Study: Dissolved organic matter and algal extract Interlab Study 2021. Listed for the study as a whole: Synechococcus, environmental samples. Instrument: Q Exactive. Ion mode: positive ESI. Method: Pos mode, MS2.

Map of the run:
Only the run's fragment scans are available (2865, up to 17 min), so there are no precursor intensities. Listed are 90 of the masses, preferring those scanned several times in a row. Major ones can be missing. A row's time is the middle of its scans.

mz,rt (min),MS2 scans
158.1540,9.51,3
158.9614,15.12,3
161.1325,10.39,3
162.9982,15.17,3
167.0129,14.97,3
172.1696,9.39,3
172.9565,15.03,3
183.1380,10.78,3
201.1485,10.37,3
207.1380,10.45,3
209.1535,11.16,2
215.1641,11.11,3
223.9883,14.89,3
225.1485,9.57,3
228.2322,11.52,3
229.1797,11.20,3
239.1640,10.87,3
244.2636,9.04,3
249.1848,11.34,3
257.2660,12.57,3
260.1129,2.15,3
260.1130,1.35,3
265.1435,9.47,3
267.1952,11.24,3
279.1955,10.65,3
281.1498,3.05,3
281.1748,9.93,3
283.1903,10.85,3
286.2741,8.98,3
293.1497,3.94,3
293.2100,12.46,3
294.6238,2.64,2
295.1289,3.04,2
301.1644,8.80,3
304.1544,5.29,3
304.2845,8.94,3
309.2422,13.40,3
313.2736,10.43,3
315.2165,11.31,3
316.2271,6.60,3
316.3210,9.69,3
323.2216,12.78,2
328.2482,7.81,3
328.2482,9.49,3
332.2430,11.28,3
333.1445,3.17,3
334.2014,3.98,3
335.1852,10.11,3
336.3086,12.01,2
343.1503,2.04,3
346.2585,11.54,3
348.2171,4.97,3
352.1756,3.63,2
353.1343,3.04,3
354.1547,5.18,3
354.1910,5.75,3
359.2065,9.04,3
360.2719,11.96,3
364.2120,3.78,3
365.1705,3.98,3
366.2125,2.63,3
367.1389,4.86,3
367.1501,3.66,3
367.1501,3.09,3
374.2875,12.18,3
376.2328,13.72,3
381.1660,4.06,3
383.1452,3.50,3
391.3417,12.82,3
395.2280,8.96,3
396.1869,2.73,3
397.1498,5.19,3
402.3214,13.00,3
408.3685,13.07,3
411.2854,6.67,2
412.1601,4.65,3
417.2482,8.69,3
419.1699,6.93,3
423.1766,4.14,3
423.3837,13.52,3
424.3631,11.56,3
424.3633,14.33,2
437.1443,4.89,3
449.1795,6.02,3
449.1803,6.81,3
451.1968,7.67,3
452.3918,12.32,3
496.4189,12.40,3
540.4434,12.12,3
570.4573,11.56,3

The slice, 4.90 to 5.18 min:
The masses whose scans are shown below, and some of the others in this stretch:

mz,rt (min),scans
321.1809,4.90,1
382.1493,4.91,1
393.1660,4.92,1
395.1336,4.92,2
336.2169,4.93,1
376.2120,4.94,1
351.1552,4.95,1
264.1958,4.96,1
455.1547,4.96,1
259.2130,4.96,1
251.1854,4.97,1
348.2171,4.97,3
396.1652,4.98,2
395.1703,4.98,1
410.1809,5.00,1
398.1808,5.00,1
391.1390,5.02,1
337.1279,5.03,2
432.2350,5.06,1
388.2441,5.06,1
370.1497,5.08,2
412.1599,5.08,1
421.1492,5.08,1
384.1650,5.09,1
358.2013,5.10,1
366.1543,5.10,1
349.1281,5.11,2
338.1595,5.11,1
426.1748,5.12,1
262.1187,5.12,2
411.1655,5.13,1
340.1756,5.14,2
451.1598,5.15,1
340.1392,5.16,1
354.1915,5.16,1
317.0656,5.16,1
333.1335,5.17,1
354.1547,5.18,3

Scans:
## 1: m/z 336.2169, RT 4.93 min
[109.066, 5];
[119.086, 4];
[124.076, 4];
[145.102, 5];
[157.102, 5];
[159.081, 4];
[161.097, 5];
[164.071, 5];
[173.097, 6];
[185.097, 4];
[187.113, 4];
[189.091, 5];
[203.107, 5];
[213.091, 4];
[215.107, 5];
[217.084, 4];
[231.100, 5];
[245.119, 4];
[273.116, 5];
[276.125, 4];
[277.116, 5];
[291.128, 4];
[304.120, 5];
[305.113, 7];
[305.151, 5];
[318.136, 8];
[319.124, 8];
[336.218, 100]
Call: Best ion formula, uncertain: C19H30NO4+.

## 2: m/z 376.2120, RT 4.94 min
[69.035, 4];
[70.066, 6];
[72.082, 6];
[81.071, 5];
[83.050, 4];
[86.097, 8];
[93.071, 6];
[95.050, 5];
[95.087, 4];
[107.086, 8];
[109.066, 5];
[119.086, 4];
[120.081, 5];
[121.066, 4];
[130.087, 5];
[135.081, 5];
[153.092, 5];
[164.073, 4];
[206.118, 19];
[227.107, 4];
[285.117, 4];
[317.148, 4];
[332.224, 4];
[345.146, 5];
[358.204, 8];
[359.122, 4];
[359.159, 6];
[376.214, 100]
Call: Best ion formula, uncertain: C21H30NO5+. Estimated probability 0.89.
Fragment ions:
  376.214 precursor
  358.204 C21H28NO4+ (H2O lost)
  332.224 C20H30NO3+ (CO2 lost)
  227.107 C15H15O2+
  206.118 C12H16NO2+
  153.092 C9H13O2+
  130.087 C6H12NO2+
  121.066 C8H9O+
  120.081 C8H10N+
  119.086 C9H11+
  109.066 C7H9O+
  107.086 C8H11+
  95.087 C7H11+
  95.050 C6H7O+
  93.071 C7H9+
  86.097 C5H12N+
  83.050 C5H7O+
  81.071 C6H9+
  72.082 C4H10N+
  70.066 C4H8N+
  69.035 C4H5O+

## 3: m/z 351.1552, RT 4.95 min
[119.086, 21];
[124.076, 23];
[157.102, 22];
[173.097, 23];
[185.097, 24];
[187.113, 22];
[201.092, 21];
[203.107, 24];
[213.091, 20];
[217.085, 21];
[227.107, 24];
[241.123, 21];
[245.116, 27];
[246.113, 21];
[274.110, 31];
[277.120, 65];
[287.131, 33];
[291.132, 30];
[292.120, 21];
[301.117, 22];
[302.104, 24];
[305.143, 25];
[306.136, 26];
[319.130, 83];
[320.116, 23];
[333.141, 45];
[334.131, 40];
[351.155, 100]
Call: Mass differences fit NH3 to 334.131, CH5N to 320.116, CH3NO to 306.136. Fragments with one fitting formula: 124.076 C7H10NO+, 119.086 C9H11+.

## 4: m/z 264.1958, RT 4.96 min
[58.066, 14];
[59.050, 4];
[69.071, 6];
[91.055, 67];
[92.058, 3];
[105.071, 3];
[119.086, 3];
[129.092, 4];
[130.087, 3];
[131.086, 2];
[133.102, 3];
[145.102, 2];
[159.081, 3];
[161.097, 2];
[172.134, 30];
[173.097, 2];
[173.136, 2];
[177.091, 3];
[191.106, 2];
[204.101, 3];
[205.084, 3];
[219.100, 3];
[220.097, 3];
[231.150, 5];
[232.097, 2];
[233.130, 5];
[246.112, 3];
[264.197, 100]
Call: Ion C16H26NO2+, likely [M]+ of C16H26NO2; structure open. Estimated probability 0.87.
Fragment ions:
  264.197 precursor
  172.134 C9H18NO2+ (C7H8 lost)
  129.092 C7H13O2+
  119.086 C9H11+
  105.071 C8H9+
  91.055 C7H7+
  69.071 C5H9+
  59.050 C3H7O+
  58.066 C3H8N+

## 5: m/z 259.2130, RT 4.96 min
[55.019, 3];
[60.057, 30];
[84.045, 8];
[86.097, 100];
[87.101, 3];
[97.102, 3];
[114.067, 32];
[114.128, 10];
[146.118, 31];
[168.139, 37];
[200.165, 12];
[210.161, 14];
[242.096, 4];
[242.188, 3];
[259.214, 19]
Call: Ranked ion formulas (unconfirmed): C12H27N4O2+ 0.86. Top candidate: [M+H]+ of C12H26N4O2. Assuming C12H27N4O2+: peaks explained: 210.161 C11H20N3O+, 200.165 C11H22NO2+, 168.139 C10H18NO+, 146.118 C7H16NO2+, 114.128 C7H16N+, 114.067 C4H8N3O+, 86.097 C5H12N+, 84.045 C4H6NO+.

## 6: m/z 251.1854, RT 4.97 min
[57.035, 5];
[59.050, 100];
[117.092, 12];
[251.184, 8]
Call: [M+H]+ of C12H26O5; best candidate, uncertain: Tetrapropylene glycol, CC(O)COC(C)COC(C)COC(C)CO. Estimated probability 0.53.
Fragment ions:
  117.092 C6H13O2+
  59.050 C3H7O+
  57.035 C3H5O+
Candidates for C12H26O5 [M+H]+, with the chance of each:
  Tetrapropylene glycol, CC(O)COC(C)COC(C)COC(C)CO (0.53)
  CC(O)COCC(C)OC(C)COCC(C)O (0.07)
  1-[2-[2-(2-hydroxypropoxy)propoxy]propoxy]propan-2-ol, CC(O)COCC(C)OCC(C)OCC(C)O (0.06)
  3-[3-[3-(3-hydroxypropoxy)propoxy]propoxy]propan-1-ol, OCCCOCCCOCCCOCCCO (0.04)
  other (0.30)

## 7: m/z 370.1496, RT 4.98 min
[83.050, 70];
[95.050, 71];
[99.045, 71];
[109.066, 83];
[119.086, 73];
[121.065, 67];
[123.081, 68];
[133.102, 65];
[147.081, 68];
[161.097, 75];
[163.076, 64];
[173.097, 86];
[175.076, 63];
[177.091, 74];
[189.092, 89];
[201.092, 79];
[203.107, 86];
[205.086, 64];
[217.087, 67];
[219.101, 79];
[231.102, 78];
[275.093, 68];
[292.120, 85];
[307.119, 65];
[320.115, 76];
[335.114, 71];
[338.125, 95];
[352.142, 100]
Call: The ion is C17H24NO8+. Estimated probability 0.99.
Fragment ions:
  352.142 C17H22NO7+ (H2O lost)
  338.125 C16H20NO7+ (CH4O lost)
  320.115 C16H18NO6+
  307.119 C16H19O6+ (CH5NO2 lost)
  292.120 C15H18NO5+ (C2H6O3 lost)
  275.093 C15H15O5+
  217.087 C13H13O3+
  203.107 C13H15O2+
  201.092 C13H13O2+
  189.092 C12H13O2+
  175.076 C11H11O2+
  173.097 C12H13O+
  163.076 C10H11O2+
  161.097 C11H13O+
  147.081 C10H11O+
  121.065 C8H9O+
  119.086 C9H11+
  109.066 C7H9O+
  99.045 C5H7O2+
  95.050 C6H7O+
  83.050 C5H7O+

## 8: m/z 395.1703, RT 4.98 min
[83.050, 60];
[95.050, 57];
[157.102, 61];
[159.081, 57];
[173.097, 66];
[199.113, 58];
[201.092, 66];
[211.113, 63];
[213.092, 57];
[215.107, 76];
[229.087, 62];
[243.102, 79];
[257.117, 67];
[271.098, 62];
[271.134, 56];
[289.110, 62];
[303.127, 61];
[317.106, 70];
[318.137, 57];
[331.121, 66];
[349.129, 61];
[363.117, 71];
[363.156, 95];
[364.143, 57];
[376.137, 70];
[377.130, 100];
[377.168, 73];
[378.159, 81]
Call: Best ion formula, uncertain: C20H27O8+. Another ion of the same compound would help confirm this. Estimated probability 0.60.
Fragment ions:
  331.121 C18H19O6+
  289.110 C16H17O5+
  271.134 C17H19O3+
  229.087 C14H13O3+
  215.107 C14H15O2+
  213.092 C14H13O2+
  211.113 C15H15O+
  201.092 C13H13O2+
  199.113 C14H15O+
  173.097 C12H13O+
  159.081 C11H11O+
  157.102 C12H13+
  95.050 C6H7O+
  83.050 C5H7O+

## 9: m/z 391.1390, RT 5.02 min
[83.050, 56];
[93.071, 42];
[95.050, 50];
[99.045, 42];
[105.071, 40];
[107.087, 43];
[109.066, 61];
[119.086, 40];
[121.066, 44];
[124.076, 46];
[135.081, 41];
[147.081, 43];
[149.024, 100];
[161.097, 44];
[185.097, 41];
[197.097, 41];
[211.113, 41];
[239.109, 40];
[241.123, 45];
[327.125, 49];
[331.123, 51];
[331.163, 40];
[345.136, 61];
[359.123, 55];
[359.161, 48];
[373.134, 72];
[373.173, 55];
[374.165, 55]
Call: The ion is C20H23O8+. Estimated probability 0.95.
Fragment ions:
  345.136 C19H21O6+ (CH2O2 lost)
  327.125 C19H19O5+ (CH2O2 + H2O lost)
  241.123 C16H17O2+
  239.109 C16H15O2+
  211.113 C15H15O+
  197.097 C14H13O+
  185.097 C13H13O+
  161.097 C11H13O+
  149.024 C8H5O3+
  147.081 C10H11O+
  121.066 C8H9O+
  119.086 C9H11+
  109.066 C7H9O+
  107.087 C8H11+
  105.071 C8H9+
  99.045 C5H7O2+
  95.050 C6H7O+
  93.071 C7H9+
  83.050 C5H7O+

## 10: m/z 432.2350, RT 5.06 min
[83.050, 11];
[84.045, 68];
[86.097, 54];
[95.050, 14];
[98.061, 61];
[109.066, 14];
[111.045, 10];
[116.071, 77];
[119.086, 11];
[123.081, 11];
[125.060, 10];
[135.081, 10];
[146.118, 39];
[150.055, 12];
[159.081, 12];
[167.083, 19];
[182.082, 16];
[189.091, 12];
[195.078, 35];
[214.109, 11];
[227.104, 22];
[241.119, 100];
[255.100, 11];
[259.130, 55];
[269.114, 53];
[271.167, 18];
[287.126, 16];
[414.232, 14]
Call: Fragments with one fitting formula: 167.083 C8H11N2O2+, 150.055 C8H8NO2+, 146.118 C7H16NO2+, 125.060 C7H9O2+, 119.086 C9H11+, 116.071 C5H10NO2+, 111.045 C6H7O2+, 109.066 C7H9O+, 98.061 C5H8NO+, 95.050 C6H7O+, 86.097 C5H12N+.

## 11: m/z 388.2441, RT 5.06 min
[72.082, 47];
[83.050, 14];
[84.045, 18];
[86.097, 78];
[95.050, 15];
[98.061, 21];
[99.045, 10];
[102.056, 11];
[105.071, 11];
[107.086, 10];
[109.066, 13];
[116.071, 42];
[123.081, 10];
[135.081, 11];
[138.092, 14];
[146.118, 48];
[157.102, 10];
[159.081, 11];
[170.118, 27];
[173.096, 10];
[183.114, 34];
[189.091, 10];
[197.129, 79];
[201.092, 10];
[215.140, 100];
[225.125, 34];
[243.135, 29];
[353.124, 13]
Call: Best ion formula, uncertain: C18H34N3O6+. Estimated probability 0.64.
Fragment ions:
  243.135 C11H19N2O4+
  225.125 C11H17N2O3+
  215.140 C10H19N2O3+
  201.092 C13H13O2+
  197.129 C10H17N2O2+
  189.091 C10H11N3O+•
  183.114 C9H15N2O2+
  173.096 C12H13O+
  170.118 C9H16NO2+
  159.081 C11H11O+
  157.102 C12H13+
  146.118 C7H16NO2+
  138.092 C8H12NO+
  116.071 C5H10NO2+
  109.066 C7H9O+
  107.086 C8H11+
  105.071 C8H9+
  102.056 C4H8NO2+
  99.045 C5H7O2+
  98.061 C5H8NO+
  95.050 C6H7O+
  86.097 C5H12N+
  84.045 C4H6NO+
  83.050 C5H7O+
  72.082 C4H10N+

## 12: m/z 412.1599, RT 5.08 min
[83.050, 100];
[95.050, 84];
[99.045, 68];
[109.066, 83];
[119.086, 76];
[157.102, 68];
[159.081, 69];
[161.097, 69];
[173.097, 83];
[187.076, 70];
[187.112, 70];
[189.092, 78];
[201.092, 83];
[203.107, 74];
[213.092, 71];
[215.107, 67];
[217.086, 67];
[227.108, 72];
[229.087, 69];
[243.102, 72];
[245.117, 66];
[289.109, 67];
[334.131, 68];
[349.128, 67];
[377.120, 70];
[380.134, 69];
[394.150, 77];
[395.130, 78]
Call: Best ion formula, uncertain: C19H26NO9+. Estimated probability 0.88.
Fragment ions:
  334.131 C17H20NO6+ (C2H6O3 lost)
  289.109 C16H17O5+
  243.102 C15H15O3+
  229.087 C14H13O3+
  227.108 C15H15O2+
  217.086 C13H13O3+
  213.092 C14H13O2+
  203.107 C13H15O2+
  201.092 C13H13O2+
  189.092 C12H13O2+
  187.112 C13H15O+
  187.076 C12H11O2+
  173.097 C12H13O+
  161.097 C11H13O+
  159.081 C11H11O+
  157.102 C12H13+
  119.086 C9H11+
  109.066 C7H9O+
  99.045 C5H7O2+
  95.050 C6H7O+
  83.050 C5H7O+

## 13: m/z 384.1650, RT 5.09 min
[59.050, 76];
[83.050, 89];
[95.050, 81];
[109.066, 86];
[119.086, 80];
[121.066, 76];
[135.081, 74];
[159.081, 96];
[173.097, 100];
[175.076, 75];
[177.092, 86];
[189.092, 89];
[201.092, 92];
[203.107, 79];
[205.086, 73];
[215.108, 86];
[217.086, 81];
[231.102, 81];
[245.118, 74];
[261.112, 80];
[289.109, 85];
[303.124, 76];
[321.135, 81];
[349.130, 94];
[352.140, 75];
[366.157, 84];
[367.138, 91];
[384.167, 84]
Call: The ion is C18H26NO8+. Estimated probability 1.00.
Fragment ions:
  384.167 precursor
  366.157 C18H24NO7+ (H2O lost)
  349.130 C18H21O7+ (H2O + NH3 lost)
  321.135 C17H21O6+ (CH5NO2 lost)
  303.124 C17H19O5+
  289.109 C16H17O5+
  215.108 C14H15O2+
  203.107 C13H15O2+
  201.092 C13H13O2+
  189.092 C12H13O2+
  177.092 C11H13O2+
  175.076 C11H11O2+
  173.097 C12H13O+
  159.081 C11H11O+
  121.066 C8H9O+
  119.086 C9H11+
  109.066 C7H9O+
  95.050 C6H7O+
  83.050 C5H7O+
  59.050 C3H7O+

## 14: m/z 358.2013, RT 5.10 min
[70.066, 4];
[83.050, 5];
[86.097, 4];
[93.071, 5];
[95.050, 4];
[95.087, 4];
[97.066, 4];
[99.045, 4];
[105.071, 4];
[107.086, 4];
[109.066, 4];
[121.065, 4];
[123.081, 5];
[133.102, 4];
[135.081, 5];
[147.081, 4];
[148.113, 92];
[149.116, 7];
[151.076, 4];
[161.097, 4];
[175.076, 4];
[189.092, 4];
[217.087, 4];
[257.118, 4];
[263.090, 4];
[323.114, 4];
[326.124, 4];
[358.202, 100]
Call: Best ion formula, uncertain: C21H28NO4+. Estimated probability 0.89.
Fragment ions:
  358.202 precursor
  257.118 C16H17O3+
  217.087 C13H13O3+
  189.092 C12H13O2+
  175.076 C11H11O2+
  161.097 C11H13O+
  148.113 C10H14N+
  147.081 C10H11O+
  109.066 C7H9O+
  107.086 C8H11+
  105.071 C8H9+
  99.045 C5H7O2+
  95.087 C7H11+
  95.050 C6H7O+
  93.071 C7H9+
  86.097 C5H12N+
  83.050 C5H7O+
  70.066 C4H8N+

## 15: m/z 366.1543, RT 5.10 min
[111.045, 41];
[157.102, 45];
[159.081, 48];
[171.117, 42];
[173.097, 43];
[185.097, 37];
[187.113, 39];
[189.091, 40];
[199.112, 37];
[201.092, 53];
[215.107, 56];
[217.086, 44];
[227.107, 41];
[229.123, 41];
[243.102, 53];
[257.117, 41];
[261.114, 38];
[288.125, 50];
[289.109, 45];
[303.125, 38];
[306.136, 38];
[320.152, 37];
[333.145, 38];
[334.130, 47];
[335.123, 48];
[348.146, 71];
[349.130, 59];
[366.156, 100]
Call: The ion is C18H24NO7+. Estimated probability 0.99.
Fragment ions:
  366.156 precursor
  349.130 C18H21O7+ (NH3 lost)
  348.146 C18H22NO6+ (H2O lost)
  334.130 C17H20NO6+ (CH4O lost)
  320.152 C17H22NO5+ (CH2O2 lost)
  306.136 C16H20NO5+ (C2H4O2 lost)
  303.125 C17H19O5+ (CH5NO2 lost)
  289.109 C16H17O5+ (C2H7NO2 lost)
  288.125 C16H18NO4+ (C2H6O3 lost)
  261.114 C15H17O4+
  227.107 C15H15O2+
  215.107 C14H15O2+
  201.092 C13H13O2+
  199.112 C14H15O+
  189.091 C12H13O2+
  187.113 C13H15O+
  185.097 C13H13O+
  173.097 C12H13O+
  171.117 C13H15+
  159.081 C11H11O+
  157.102 C12H13+
  111.045 C6H7O2+

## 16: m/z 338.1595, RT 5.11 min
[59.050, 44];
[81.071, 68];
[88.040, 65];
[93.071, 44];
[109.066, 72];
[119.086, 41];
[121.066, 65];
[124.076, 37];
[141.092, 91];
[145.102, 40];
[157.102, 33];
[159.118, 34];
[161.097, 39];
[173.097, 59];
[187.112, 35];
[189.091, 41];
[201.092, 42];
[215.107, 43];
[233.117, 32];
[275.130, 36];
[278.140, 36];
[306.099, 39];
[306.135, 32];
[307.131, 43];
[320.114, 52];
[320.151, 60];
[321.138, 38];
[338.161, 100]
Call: The ion is C17H24NO6+. Estimated probability 1.00.
Fragment ions:
  338.161 precursor
  320.151 C17H22NO5+ (H2O lost)
  306.135 C16H20NO5+ (CH4O lost)
  278.140 C15H20NO4+ (C2H4O2 lost)
  275.130 C16H19O4+ (CH5NO2 lost)
  215.107 C14H15O2+
  201.092 C13H13O2+
  189.091 C12H13O2+
  187.112 C13H15O+
  173.097 C12H13O+
  161.097 C11H13O+
  159.118 C12H15+
  157.102 C12H13+
  141.092 C8H13O2+
  124.076 C7H10NO+
  121.066 C8H9O+
  119.086 C9H11+
  109.066 C7H9O+
  93.071 C7H9+
  88.040 C3H6NO2+
  81.071 C6H9+
  59.050 C3H7O+

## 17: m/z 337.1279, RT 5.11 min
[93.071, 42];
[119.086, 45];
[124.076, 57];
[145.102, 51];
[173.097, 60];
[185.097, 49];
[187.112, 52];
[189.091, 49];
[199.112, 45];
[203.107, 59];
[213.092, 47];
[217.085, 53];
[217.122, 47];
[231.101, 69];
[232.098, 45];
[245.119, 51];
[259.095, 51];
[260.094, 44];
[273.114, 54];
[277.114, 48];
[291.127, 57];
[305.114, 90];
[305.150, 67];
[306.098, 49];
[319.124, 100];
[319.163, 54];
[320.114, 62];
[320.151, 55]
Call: Ion C17H21O7+, likely [M+H]+ of C17H20O7; structure open.

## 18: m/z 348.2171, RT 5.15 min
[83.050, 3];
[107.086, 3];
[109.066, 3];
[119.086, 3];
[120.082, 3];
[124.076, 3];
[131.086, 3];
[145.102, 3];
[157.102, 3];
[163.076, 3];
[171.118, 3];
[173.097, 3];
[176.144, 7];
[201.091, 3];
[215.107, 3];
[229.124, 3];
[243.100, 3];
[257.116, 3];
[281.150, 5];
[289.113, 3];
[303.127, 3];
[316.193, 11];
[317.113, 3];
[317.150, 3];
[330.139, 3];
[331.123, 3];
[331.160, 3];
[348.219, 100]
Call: Best ion formula, uncertain: C20H30NO4+. Estimated probability 0.90.
Fragment ions:
  348.219 precursor
  316.193 C19H26NO3+ (CH4O lost)
  229.124 C15H17O2+
  215.107 C14H15O2+
  176.144 C12H18N+
  173.097 C12H13O+
  171.118 C13H15+
  163.076 C10H11O2+
  157.102 C12H13+
  131.086 C10H11+
  124.076 C7H10NO+
  120.082 C8H10N+
  119.086 C9H11+
  109.066 C7H9O+
  107.086 C8H11+
  83.050 C5H7O+

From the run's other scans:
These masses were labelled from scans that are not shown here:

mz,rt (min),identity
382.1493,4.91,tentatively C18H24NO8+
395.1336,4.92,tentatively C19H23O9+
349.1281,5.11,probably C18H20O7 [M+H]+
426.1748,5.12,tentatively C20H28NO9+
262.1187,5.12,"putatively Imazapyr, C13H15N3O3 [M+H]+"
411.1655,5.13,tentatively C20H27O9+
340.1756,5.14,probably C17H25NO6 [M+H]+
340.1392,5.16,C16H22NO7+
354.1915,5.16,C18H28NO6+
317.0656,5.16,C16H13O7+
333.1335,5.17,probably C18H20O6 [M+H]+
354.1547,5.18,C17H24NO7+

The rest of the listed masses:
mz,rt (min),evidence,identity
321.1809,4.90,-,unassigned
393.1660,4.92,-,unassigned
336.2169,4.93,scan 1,tentatively C19H30NO4+
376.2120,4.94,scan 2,tentatively C21H30NO5+
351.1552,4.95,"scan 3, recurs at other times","unassigned (perhaps background, or a peak's tail)"
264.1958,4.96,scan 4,probably C16H26NO2 [M]+
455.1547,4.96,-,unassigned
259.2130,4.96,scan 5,unassigned
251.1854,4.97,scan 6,"tentatively Tetrapropylene glycol, C12H26O5 [M+H]+, usually a lab contaminant"
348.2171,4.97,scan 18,tentatively C20H30NO4+
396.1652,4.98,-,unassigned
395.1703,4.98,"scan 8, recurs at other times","tentatively C20H27O8+ (perhaps background, or a peak's tail)"
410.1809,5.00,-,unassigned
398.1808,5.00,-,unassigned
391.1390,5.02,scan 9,C20H23O8+
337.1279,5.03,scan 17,probably C17H20O7 [M+H]+
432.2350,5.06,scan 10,unassigned
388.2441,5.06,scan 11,tentatively C18H34N3O6+
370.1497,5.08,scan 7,C17H24NO8+
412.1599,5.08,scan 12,tentatively C19H26NO9+
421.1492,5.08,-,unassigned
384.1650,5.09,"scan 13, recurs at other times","C18H26NO8+ (perhaps background, or a peak's tail)"
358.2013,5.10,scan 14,tentatively C21H28NO4+
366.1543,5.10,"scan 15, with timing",probably [M+NH4]+ of the molecule that gives 349.1281 (C18H20O7)
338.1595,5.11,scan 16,C17H24NO6+
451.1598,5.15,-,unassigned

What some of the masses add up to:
- At 5.11 min, 2 masses probably come from one molecule, C18H20O7: 349.1281 [M+H]+ and 366.1543 [M+NH4]+.